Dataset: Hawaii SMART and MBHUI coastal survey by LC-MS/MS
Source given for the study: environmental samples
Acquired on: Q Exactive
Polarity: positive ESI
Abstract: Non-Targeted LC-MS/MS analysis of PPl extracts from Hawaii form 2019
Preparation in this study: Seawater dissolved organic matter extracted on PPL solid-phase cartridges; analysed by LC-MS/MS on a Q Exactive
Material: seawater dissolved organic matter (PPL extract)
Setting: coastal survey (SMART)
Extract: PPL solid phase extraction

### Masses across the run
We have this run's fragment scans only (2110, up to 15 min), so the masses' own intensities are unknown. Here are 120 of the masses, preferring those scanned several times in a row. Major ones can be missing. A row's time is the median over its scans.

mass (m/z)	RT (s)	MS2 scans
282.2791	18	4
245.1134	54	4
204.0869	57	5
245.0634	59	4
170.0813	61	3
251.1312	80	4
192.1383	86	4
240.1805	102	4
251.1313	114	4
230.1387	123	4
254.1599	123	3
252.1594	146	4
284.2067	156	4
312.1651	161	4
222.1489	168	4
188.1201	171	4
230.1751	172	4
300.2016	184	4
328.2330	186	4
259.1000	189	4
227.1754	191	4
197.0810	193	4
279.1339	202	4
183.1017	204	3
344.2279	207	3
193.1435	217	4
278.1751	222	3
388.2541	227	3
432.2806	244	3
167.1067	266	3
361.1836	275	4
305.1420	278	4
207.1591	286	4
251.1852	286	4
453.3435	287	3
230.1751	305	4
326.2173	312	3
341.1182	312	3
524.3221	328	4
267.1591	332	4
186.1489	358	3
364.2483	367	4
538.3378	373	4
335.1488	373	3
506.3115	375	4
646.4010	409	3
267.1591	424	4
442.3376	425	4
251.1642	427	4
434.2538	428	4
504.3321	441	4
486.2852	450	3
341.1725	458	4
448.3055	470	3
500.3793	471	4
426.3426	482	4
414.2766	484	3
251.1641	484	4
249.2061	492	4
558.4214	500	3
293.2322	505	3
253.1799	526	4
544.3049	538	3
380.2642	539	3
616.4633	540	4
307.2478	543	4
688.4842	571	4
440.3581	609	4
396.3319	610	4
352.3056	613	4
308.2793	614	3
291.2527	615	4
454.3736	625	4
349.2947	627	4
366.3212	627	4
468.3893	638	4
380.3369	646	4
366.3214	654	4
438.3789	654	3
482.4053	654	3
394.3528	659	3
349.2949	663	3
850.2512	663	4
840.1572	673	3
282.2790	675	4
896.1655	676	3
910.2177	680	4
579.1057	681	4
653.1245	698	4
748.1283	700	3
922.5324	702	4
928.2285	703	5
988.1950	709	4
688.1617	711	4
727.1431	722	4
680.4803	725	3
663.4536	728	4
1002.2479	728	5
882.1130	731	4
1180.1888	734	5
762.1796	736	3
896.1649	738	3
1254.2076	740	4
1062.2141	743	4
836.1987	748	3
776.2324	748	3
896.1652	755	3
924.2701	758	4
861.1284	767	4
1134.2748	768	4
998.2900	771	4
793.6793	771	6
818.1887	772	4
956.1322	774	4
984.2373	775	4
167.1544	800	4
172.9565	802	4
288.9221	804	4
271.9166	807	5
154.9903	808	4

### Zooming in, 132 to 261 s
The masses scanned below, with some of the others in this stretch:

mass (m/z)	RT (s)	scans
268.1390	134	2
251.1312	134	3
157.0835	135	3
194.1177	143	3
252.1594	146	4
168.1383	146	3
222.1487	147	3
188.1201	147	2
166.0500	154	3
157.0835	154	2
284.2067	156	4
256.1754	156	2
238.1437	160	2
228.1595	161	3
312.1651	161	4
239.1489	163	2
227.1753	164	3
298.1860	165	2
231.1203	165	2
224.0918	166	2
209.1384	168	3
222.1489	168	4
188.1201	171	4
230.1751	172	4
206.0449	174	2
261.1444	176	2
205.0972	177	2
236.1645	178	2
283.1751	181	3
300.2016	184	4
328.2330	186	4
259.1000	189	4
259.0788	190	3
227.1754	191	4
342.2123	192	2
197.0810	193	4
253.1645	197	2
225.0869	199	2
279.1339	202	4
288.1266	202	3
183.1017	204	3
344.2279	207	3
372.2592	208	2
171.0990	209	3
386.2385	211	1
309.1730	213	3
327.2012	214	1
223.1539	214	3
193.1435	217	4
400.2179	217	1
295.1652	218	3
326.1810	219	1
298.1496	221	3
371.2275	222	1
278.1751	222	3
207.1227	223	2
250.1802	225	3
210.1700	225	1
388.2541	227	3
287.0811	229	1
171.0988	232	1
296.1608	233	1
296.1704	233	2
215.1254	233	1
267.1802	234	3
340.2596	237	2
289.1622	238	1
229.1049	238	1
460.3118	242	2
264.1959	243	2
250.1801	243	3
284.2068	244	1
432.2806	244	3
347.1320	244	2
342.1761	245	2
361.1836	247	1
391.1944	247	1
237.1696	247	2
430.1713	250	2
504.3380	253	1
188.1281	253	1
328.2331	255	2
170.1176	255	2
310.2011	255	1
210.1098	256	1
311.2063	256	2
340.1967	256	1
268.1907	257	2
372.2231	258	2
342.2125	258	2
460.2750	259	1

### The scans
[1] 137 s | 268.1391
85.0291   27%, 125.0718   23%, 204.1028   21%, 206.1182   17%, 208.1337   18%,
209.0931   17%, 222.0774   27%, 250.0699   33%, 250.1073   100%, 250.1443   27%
Tentative composition C10H22NO7+. The call may need more than this one scan.

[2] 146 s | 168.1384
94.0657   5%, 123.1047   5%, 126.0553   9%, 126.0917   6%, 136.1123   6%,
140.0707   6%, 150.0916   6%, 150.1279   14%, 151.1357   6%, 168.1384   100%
Ion C10H18NO+, likely [M+H]+ of C10H17NO; structure open.
Peak assignments:
  168.1384: C10H18NO+ (precursor)
  150.1279: C10H16N+
  136.1123: C9H14N+
  126.0917: C7H12NO+
  94.0657: C6H8N+
Structure candidates for C10H17NO [M+H]+, most likely first:
  Buccoxime, CC12CCCC(C)(CC1)C2=NO: 0.07
  CC1=CC(=NO)C(C(C)C)CC1: 0.03
  not listed: 0.90

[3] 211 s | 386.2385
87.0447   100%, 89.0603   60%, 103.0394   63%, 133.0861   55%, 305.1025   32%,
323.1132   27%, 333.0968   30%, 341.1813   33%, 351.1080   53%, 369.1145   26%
Ion C16H36NO9+, likely [M+NH4]+ of C16H32O9; structure open. A better scan would help confirm this.
Peak assignments:
  341.1813: C14H29O9+
  133.0861: C6H13O3+
  103.0394: C4H7O3+
  89.0603: C4H9O2+
  87.0447: C4H7O2+
Structure candidates for C16H32O9 [M+NH4]+, most likely first:
  CCOC(=O)COCCOCCOCCOCCOCCOCCO: 0.12
  not listed: 0.88

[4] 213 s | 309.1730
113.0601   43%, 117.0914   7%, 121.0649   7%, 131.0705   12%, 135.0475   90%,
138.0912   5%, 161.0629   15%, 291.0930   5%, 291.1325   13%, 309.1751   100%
Tentative composition C14H29O5S+.
Peak assignments:
  309.1751: C14H29O5S+ (precursor)
  161.0629: C7H13O2S+
  135.0475: C5H11O2S+
  131.0705: C6H11O3+
  121.0649: C8H9O+
  117.0914: C6H13O2+
  113.0601: C6H9O2+

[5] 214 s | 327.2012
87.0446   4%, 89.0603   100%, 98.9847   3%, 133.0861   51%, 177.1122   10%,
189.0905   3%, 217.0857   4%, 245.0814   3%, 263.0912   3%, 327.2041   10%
Likely heptaethylene glycol, OCCOCCOCCOCCOCCOCCOCCO or a close isomer (C14H30O8, [M+H]+).
Peak assignments:
  327.2041: C14H31O8+ (precursor)
  177.1122: C8H17O4+
  133.0861: C6H13O3+
  89.0603: C4H9O2+
Structure candidates for C14H30O8 [M+H]+, most likely first:
  heptaethylene glycol, OCCOCCOCCOCCOCCOCCOCCO: 0.14
  not listed: 0.86

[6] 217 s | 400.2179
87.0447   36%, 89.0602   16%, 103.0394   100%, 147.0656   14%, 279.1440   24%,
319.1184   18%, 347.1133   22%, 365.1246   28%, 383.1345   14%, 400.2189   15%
Ion C16H34NO10+, likely [M+NH4]+ of C16H30O10; structure open. Class: Carboxylic acids and derivatives.
Peak assignments:
  400.2189: C16H34NO10+ (precursor)
  279.1440: C12H23O7+
  147.0656: C6H11O4+
  103.0394: C4H7O3+
  89.0602: C4H9O2+
  87.0447: C4H7O2+
Structure candidates for C16H30O10 [M+NH4]+, most likely first:
  CCOC(=O)COCCOCCOCCOCCOCCOCC(=O)O (in silico): 0.14
  COC(=O)CCOCCOCCOCCOCCOCCOCC(=O)O: 0.05
  not listed: 0.81

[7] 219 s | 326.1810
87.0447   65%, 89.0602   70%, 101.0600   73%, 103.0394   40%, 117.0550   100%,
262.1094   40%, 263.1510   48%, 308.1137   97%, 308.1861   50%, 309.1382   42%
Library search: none. No confident formula. Fragments with one fitting formula: 117.0550 C5H9O3+, 103.0394 C4H7O3+, 101.0600 C5H9O2+, 89.0602 C4H9O2+, 87.0447 C4H7O2+.

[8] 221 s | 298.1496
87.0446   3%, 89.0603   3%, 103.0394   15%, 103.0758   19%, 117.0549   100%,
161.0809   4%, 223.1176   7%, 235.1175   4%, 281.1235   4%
Tentatively COC(=O)COCCOCCOCCOCC(=O)O (C11H20O8, [M+NH4]+).
Peak assignments:
  223.1176: C9H19O6+
  161.0809: C7H13O4+
  117.0549: C5H9O3+
  103.0758: C5H11O2+
  103.0394: C4H7O3+
Structure candidates for C11H20O8 [M+NH4]+, most likely first:
  COC(=O)COCCOCCOCCOCC(=O)O: 0.57
  not listed: 0.43

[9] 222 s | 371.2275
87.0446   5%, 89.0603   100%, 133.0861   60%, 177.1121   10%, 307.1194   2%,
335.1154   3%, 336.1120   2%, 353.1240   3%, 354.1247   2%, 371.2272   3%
Tentatively Octaethylene glycol, OCCOCCOCCOCCOCCOCCOCCOCCO (C16H34O9, [M+H]+).
Peak assignments:
  371.2272: C16H35O9+ (precursor)
  177.1121: C8H17O4+
  133.0861: C6H13O3+
  89.0603: C4H9O2+
  87.0446: C4H7O2+
Structure candidates for C16H34O9 [M+H]+, most likely first:
  Octaethylene glycol, OCCOCCOCCOCCOCCOCCOCCOCCO: 0.64
  not listed: 0.36

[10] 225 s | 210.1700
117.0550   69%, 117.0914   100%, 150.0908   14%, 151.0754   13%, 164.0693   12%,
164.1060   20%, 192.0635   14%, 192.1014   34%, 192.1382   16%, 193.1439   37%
Ion C9H24NO4+, likely [M+NH4]+ of C9H20O4; structure open.

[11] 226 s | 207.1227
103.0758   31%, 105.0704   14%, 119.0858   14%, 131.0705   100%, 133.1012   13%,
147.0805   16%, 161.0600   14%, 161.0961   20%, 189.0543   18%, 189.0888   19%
Tentative composition C9H19O5+.
Peak assignments:
  131.0705: C6H11O3+
  105.0704: C8H9+
  103.0758: C5H11O2+
Structure candidates for C9H18O5 [M+H]+, most likely first:
  2-(2-hydroxypropoxy)propyl 2-hydroxypropanoate, CC(O)COC(C)COC(=O)C(C)O: 0.13
  CC(O)COCC(C)OC(=O)C(C)O (in silico): 0.05
  not listed: 0.82

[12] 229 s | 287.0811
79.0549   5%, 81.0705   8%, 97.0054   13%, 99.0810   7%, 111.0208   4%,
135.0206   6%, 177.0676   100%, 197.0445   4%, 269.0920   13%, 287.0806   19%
Likely CCC1(COP(C)(=O)OC)COP(C)(=O)OC1 (C9H20O6P2, [M+H]+). Class: Organooxygen compounds.
Peak assignments:
  287.0806: C9H21O6P2+ (precursor)
  177.0676: C7H14O3P+ (*CC1(CC)COP(C)(=O)OC1)
  135.0206: C4H8O3P+
  99.0810: C6H11O+
  97.0054: CH6O3P+
  81.0705: C6H9+
  79.0549: C6H7+
Structure candidates for C9H20O6P2 [M+H]+, most likely first:
  CCC1(COP(C)(=O)OC)COP(C)(=O)OC1: 0.75
  not listed: 0.25

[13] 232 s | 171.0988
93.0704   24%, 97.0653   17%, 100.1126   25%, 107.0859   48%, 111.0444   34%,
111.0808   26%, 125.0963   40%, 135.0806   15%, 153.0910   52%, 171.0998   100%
Tentative composition C5H11N6O+. The call may need more than this one scan.

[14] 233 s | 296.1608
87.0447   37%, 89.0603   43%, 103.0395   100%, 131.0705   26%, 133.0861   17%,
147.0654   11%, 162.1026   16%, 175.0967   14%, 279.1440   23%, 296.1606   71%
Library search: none. Ranked ion formulas (unconfirmed): C14H22N3O4+ 0.34. Fragments with one fitting formula: 162.1026 C9H12N3+, 147.0654 C6H11O4+, 133.0861 C6H13O3+, 131.0705 C6H11O3+, 103.0395 C4H7O3+, 89.0603 C4H9O2+, 87.0447 C4H7O2+.

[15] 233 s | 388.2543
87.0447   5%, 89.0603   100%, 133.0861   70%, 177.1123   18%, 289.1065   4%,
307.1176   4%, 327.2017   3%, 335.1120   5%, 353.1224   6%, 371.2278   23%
Likely Octaethylene glycol, OCCOCCOCCOCCOCCOCCOCCOCCO (C16H34O9, [M+NH4]+). Class: Organooxygen compounds.
Peak assignments:
  371.2278: C16H35O9+
  177.1123: C8H17O4+ (*CCOCCOCCOCCO)
  133.0861: C6H13O3+ (*CCOCCOCCO)
  89.0603: C4H9O2+ (*CCOCCO)
  87.0447: C4H7O2+
Structure candidates for C16H34O9 [M+NH4]+, most likely first:
  Octaethylene glycol, OCCOCCOCCOCCOCCOCCOCCOCCO: 0.88
  not listed: 0.12

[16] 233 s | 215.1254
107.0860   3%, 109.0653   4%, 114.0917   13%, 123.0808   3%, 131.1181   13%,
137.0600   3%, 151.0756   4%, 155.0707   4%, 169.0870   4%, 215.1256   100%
Ion formula C9H20NaO4+; adduct and structure open. This ion alone may not settle the call.

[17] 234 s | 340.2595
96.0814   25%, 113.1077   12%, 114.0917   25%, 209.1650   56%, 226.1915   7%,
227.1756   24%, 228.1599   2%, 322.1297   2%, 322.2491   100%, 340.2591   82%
Likely O=C1CCCCCNC(=O)CCCCCNC(=O)CCCCCN1 (C18H33N3O3, [M+H]+).
Peak assignments:
  340.2591: C18H34N3O3+ (precursor)
  322.2491: C18H32N3O2+
  227.1756: C12H23N2O2+
  226.1915: C12H24N3O+
  209.1650: C12H21N2O+
  114.0917: C6H12NO+
  113.1077: C6H13N2+
  96.0814: C6H10N+
Structure candidates for C18H33N3O3 [M+H]+, most likely first:
  O=C1CCCCCNC(=O)CCCCCNC(=O)CCCCCN1: 0.75
  not listed: 0.25

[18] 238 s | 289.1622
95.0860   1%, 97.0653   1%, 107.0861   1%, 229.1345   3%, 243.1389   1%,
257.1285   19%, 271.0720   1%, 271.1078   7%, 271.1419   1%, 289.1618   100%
Ion formula C12H26NaO6+; adduct and structure open. This ion alone may not settle the call.

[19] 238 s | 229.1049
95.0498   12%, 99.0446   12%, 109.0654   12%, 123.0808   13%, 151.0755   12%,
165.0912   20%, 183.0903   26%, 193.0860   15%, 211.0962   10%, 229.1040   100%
Tentative composition C9H18NaO5+.
Peak assignments:
  229.1040: C9H18NaO5+ (precursor)
  151.0755: C9H11O2+
  123.0808: C8H11O+
  109.0654: C7H9O+
  99.0446: C5H7O2+
  95.0498: C6H7O+

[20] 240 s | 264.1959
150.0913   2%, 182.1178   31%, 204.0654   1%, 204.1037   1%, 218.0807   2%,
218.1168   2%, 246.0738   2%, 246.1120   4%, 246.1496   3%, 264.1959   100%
Tentative composition C16H26NO2+.
Peak assignments:
  264.1959: C16H26NO2+ (precursor)
  182.1178: C10H16NO2+
  150.0913: C9H12NO+

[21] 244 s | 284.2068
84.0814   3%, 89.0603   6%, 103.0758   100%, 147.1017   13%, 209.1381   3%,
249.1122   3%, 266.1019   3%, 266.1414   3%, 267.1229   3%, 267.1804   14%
Likely 2,5,8,11,14,17-Hexaoxaoctadecane, COCCOCCOCCOCCOCCOC or a close isomer (C12H26O6, [M+NH4]+).
Peak assignments:
  267.1804: C12H27O6+
  147.1017: C7H15O3+
  103.0758: C5H11O2+
  89.0603: C4H9O2+
Structure candidates for C12H26O6 [M+NH4]+, most likely first:
  2,5,8,11,14,17-Hexaoxaoctadecane, COCCOCCOCCOCCOCCOC: 0.38
  not listed: 0.62

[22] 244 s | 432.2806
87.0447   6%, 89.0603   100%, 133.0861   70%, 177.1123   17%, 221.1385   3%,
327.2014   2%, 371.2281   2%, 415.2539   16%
Likely Nonaethylene glycol, OCCOCCOCCOCCOCCOCCOCCOCCOCCO (C18H38O10, [M+NH4]+). Class: Organooxygen compounds.
Peak assignments:
  415.2539: C18H39O10+
  177.1123: C8H17O4+ (*CCOCCOCCOCCO)
  133.0861: C6H13O3+ (*CCOCCOCCO)
  89.0603: C4H9O2+ (*CCOCCO)
  87.0447: C4H7O2+
Structure candidates for C18H38O10 [M+NH4]+, most likely first:
  Nonaethylene glycol, OCCOCCOCCOCCOCCOCCOCCOCCOCCO: 0.88
  not listed: 0.12

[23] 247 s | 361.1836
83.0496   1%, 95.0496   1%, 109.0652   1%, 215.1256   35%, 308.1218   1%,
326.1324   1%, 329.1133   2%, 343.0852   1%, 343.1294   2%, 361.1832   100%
Tentative composition C15H30NaO8+. This ion alone may not settle the call.
Peak assignments:
  361.1832: C15H30NaO8+ (precursor)
  215.1256: C9H20NaO4+

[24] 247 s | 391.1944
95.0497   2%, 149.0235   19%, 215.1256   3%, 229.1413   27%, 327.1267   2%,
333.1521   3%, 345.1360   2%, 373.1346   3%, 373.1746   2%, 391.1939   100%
Ion C16H32NaO9+, likely [M+Na]+ of C16H32O9; structure open.
Peak assignments:
  391.1939: C16H32NaO9+ (precursor)
  333.1521: C13H26NaO8+
  229.1413: C10H22NaO4+
  215.1256: C9H20NaO4+
  149.0235: C8H5O3+
  95.0497: C6H7O+

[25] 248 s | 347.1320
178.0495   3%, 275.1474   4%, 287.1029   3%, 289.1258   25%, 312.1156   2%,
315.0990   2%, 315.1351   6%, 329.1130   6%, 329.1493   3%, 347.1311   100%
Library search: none. No confident formula.

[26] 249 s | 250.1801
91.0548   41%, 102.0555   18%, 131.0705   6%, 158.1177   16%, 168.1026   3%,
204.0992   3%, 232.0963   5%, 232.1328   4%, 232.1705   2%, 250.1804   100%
Tentatively 6-(1-phenylpropan-2-ylamino)hexanoic acid, CC(Cc1ccccc1)NCCCCCC(=O)O (C15H23NO2, [M+H]+).
Peak assignments:
  250.1804: C15H24NO2+ (precursor)
  232.1705: C15H22NO+
  168.1026: C9H14NO2+
  158.1177: C8H16NO2+
  102.0555: C4H8NO2+
  91.0548: C7H7+
Structure candidates for C15H23NO2 [M+H]+, most likely first:
  6-(1-phenylpropan-2-ylamino)hexanoic acid, CC(Cc1ccccc1)NCCCCCC(=O)O: 0.52
  4-methyl-2-(1-phenylpropan-2-ylamino)pentanoic acid, CC(C)CC(NC(C)Cc1ccccc1)C(=O)O: 0.05
  not listed: 0.43

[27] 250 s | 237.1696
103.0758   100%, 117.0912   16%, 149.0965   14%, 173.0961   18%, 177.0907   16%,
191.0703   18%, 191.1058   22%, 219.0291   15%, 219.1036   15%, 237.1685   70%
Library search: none. Ranked ion formulas (unconfirmed): C11H25O5+ 0.17. Fragments with one fitting formula: 117.0912 C6H13O2+, 103.0758 C5H11O2+.

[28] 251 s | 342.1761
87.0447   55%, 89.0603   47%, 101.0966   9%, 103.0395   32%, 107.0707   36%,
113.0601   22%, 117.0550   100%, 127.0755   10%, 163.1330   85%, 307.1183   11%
Ion C13H28NO9+, likely [M+NH4]+ of C13H24O9; structure open. Class: Carboxylic acids and derivatives. A better scan would help confirm this.
Peak assignments:
  163.1330: C8H19O3+
  127.0755: C7H11O2+
  117.0550: C5H9O3+
  113.0601: C6H9O2+
  107.0707: C4H11O3+
  103.0395: C4H7O3+
  101.0966: C6H13O+
  89.0603: C4H9O2+
  87.0447: C4H7O2+
Structure candidates for C13H24O9 [M+NH4]+, most likely first:
  COC(=O)COCCOCCOCCOCCOCC(=O)O: 0.44
  not listed: 0.56

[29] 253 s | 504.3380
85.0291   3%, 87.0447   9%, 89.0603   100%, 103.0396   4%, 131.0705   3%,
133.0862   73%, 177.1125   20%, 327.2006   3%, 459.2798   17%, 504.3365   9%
Tentatively CCOCCOCCOCCOCCOCCOCCOCCOCCOCCOCCO (C22H46O11, [M+NH4]+). Class: Organooxygen compounds.
Peak assignments:
  504.3365: C22H50NO11+ (precursor)
  459.2798: C20H43O11+
  177.1125: C8H17O4+
  133.0862: C6H13O3+
  89.0603: C4H9O2+
  87.0447: C4H7O2+
Structure candidates for C22H46O11 [M+NH4]+, most likely first:
  CCOCCOCCOCCOCCOCCOCCOCCOCCOCCOCCO: 0.63
  OCCOCCOCCOCCOCCCCOCCOCCOCCOCCOCCO: 0.03
  not listed: 0.34

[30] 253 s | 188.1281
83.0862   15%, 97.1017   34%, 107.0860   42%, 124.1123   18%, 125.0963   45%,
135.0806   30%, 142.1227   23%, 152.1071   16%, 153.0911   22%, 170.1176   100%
Tentatively 9-amino-9-oxononanoic acid, NC(=O)CCCCCCCC(=O)O (C9H17NO3, [M+H]+). Class: Fatty Acyls.
Peak assignments:
  170.1176: C9H16NO2+
  153.0911: C9H13O2+
  152.1071: C9H14NO+
  142.1227: C8H16NO+
  135.0806: C9H11O+
  125.0963: C8H13O+
  124.1123: C8H14N+
  107.0860: C8H11+
  97.1017: C7H13+
  83.0862: C6H11+
Structure candidates for C9H17NO3 [M+H]+, most likely first:
  9-amino-9-oxononanoic acid, NC(=O)CCCCCCCC(=O)O: 0.53
  8-amino-7-oxononanoic acid, CC(N)C(=O)CCCCCC(=O)O: 0.07
  8-amino-2-methyl-8-oxooctanoic acid, CC(CCCCCC(N)=O)C(=O)O: 0.05
  not listed: 0.35

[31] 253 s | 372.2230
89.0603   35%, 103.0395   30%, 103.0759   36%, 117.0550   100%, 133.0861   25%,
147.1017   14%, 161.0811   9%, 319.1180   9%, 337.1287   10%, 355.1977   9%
Tentatively COC(=O)COCCOCCOCCOCCOCCOCCO or a related isomer (C15H30O9, [M+NH4]+). Class: Carboxylic acids and derivatives.
Peak assignments:
  355.1977: C15H31O9+
  161.0811: C7H13O4+
  147.1017: C7H15O3+
  133.0861: C6H13O3+
  117.0550: C5H9O3+
  103.0759: C5H11O2+
  103.0395: C4H7O3+
  89.0603: C4H9O2+
Structure candidates for C15H30O9 [M+NH4]+, most likely first:
  COC(=O)COCCOCCOCCOCCOCCOCCO: 0.17
  O=C(O)CCOCCOCCOCCOCCOCCOCCO: 0.04
  not listed: 0.79

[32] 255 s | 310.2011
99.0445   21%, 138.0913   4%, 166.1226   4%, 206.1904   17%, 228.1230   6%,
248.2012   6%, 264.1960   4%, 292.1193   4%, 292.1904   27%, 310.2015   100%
Ion formula C17H28NO4+; adduct and structure open.
Peak assignments:
  310.2015: C17H28NO4+ (precursor)
  264.1960: C16H26NO2+
  248.2012: C16H26NO+
  228.1230: C11H18NO4+
  206.1904: C14H24N+
  166.1226: C10H16NO+
  138.0913: C8H12NO+
  99.0445: C5H7O2+

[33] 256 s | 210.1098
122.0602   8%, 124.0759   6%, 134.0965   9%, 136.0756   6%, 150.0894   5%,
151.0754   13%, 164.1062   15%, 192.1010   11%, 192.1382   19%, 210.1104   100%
Elutes with scan 30, and the two masses fit one molecule, C9H17NO3, as [M+H]+ there and [M+Na]+ here. That would make the ion C9H17NNaO3+.

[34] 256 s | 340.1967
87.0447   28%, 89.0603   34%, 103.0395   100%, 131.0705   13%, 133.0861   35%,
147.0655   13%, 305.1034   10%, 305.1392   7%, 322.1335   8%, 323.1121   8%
Tentatively 1,4,7,10,13,16,19-heptaoxacyclohenicosan-2-one, O=C1COCCOCCOCCOCCOCCOCCO1 (C14H26O8, [M+NH4]+).
Peak assignments:
  147.0655: C6H11O4+
  133.0861: C6H13O3+
  131.0705: C6H11O3+
  103.0395: C4H7O3+
  89.0603: C4H9O2+
  87.0447: C4H7O2+
Structure candidates for C14H26O8 [M+NH4]+, most likely first:
  1,4,7,10,13,16,19-heptaoxacyclohenicosan-2-one, O=C1COCCOCCOCCOCCOCCOCCO1: 0.60
  not listed: 0.40

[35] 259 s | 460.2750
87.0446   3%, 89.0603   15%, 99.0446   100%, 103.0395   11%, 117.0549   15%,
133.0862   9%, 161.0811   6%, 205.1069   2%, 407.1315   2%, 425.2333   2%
Ion C19H42NO11+, likely [M+NH4]+ of C19H38O11; structure open.
Peak assignments:
  161.0811: C7H13O4+
  133.0862: C6H13O3+
  117.0549: C5H9O3+
  103.0395: C4H7O3+
  99.0446: C5H7O2+
  89.0603: C4H9O2+

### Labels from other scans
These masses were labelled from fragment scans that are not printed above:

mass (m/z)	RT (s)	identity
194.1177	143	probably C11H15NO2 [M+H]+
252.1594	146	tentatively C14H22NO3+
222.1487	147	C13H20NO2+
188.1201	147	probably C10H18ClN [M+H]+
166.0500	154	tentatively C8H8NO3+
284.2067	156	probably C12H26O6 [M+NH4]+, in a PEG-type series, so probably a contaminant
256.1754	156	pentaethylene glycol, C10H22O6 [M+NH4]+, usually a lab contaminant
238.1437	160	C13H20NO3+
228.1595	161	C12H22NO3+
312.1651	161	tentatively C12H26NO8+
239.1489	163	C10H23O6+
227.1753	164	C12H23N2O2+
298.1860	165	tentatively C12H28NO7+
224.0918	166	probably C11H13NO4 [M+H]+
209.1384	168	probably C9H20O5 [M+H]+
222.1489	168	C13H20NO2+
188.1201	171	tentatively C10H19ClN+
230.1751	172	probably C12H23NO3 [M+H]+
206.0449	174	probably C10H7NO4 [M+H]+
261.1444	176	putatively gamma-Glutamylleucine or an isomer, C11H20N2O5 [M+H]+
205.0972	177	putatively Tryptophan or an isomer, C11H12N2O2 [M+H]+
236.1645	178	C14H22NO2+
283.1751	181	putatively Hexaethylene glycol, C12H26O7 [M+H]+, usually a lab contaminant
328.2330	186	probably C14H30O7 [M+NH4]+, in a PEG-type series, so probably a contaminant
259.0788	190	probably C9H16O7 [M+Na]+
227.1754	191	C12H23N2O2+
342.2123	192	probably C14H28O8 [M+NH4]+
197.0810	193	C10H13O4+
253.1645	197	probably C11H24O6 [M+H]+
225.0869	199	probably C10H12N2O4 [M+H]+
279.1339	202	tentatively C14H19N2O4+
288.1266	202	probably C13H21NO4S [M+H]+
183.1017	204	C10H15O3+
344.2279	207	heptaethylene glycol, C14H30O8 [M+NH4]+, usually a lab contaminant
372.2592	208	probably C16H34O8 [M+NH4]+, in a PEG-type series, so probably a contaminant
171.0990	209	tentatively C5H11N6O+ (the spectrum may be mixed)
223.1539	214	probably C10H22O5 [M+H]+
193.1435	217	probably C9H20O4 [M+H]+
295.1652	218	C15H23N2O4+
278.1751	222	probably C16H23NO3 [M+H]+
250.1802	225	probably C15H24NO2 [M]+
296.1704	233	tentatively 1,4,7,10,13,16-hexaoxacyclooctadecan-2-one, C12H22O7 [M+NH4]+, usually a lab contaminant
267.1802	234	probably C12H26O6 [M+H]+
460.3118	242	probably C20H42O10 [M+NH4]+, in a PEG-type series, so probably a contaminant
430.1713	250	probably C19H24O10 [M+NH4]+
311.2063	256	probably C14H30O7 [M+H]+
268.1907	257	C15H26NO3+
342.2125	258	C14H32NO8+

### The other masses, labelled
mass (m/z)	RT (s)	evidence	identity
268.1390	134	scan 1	tentatively C10H22NO7+
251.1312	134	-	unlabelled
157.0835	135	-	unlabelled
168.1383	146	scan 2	probably C10H17NO [M+H]+
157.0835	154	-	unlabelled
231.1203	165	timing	probably [M+Na]+ of the molecule that gives 209.1384 (C9H20O5)
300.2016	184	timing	probably [M+NH4]+ of the molecule that gives 283.1751 (putatively Hexaethylene glycol), usually a lab contaminant
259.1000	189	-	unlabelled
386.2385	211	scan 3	probably C16H32O9 [M+NH4]+
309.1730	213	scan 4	tentatively C14H29O5S+
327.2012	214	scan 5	likely heptaethylene glycol or an isomer, C14H30O8 [M+H]+, usually a lab contaminant
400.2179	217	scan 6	probably C16H30O10 [M+NH4]+, in a PEG-type series, so probably a contaminant
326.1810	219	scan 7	unlabelled
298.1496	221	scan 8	tentatively COC(=O)COCCOCCOCCOCC(=O)O, C11H20O8 [M+NH4]+, usually a lab contaminant
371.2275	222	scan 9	tentatively Octaethylene glycol, C16H34O9 [M+H]+, usually a lab contaminant
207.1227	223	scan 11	tentatively C9H19O5+
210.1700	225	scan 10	probably C9H20O4 [M+NH4]+
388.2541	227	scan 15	likely Octaethylene glycol, C16H34O9 [M+NH4]+, usually a lab contaminant
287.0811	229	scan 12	likely CCC1(COP(C)(=O)OC)COP(C)(=O)OC1, C9H20O6P2 [M+H]+, usually a lab contaminant
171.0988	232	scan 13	tentatively C5H11N6O+
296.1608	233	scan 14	unlabelled
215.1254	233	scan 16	probably C9H20NaO4+
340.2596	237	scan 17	likely O=C1CCCCCNC(=O)CCCCCNC(=O)CCCCCN1, C18H33N3O3 [M+H]+, usually a lab contaminant
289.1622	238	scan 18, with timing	probably [M+Na]+ of the molecule that gives 267.1802 (C12H26O6)
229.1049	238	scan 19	tentatively C9H18NaO5+
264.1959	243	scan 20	tentatively C16H26NO2+
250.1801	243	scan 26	tentatively 6-(1-phenylpropan-2-ylamino)hexanoic acid, C15H23NO2 [M+H]+
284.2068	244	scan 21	likely 2,5,8,11,14,17-Hexaoxaoctadecane or an isomer, C12H26O6 [M+NH4]+, usually a lab contaminant
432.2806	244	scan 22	likely Nonaethylene glycol, C18H38O10 [M+NH4]+, usually a lab contaminant
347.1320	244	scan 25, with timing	probably [M+Na]+ of the molecule that gives 342.1761 (C13H24O9)
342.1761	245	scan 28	probably C13H24O9 [M+NH4]+
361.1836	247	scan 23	tentatively C15H30NaO8+
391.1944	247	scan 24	probably C16H32O9 [M+Na]+
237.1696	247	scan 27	unlabelled
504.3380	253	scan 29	tentatively CCOCCOCCOCCOCCOCCOCCOCCOCCOCCOCCO, C22H46O11 [M+NH4]+, usually a lab contaminant
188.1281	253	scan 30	tentatively 9-amino-9-oxononanoic acid, C9H17NO3 [M+H]+
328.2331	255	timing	probably [M+NH4]+ of the molecule that gives 311.2063 (C14H30O7)
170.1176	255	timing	probably [M+H-H2O]+ of the molecule that gives 188.1281 (tentatively 9-amino-9-oxononanoic acid)
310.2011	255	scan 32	C17H28NO4+
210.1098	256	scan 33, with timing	probably [M+Na]+ of the molecule that gives 188.1281 (tentatively 9-amino-9-oxononanoic acid)
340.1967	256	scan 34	tentatively 1,4,7,10,13,16,19-heptaoxacyclohenicosan-2-one, C14H26O8 [M+NH4]+, usually a lab contaminant
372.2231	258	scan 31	tentatively COC(=O)COCCOCCOCCOCCOCCOCCO or an isomer, C15H30O9 [M+NH4]+, usually a lab contaminant
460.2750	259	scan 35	probably C19H38O11 [M+NH4]+

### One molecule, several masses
- At 168 s, 2 masses probably come from one molecule, C9H20O5: 209.1384 [M+H]+ and 231.1203 [M+Na]+.
- At 181 s, 2 masses probably come from one molecule, putatively Hexaethylene glycol (C12H26O7), usually a lab contaminant: 283.1751 [M+H]+ and 300.2016 [M+NH4]+.
- At 234 s, 2 masses probably come from one molecule, C12H26O6: 267.1802 [M+H]+ and 289.1622 [M+Na]+.
- At 245 s, 2 masses probably come from one molecule, C13H24O9: 342.1761 [M+NH4]+ and 347.1320 [M+Na]+.
- At 253 s, 3 masses probably come from one molecule, tentatively 9-amino-9-oxononanoic acid (C9H17NO3): 188.1281 [M+H]+, 210.1098 [M+Na]+ and 170.1176 [M+H-H2O]+.
- At 256 s, 2 masses probably come from one molecule, C14H30O7: 311.2063 [M+H]+ and 328.2331 [M+NH4]+.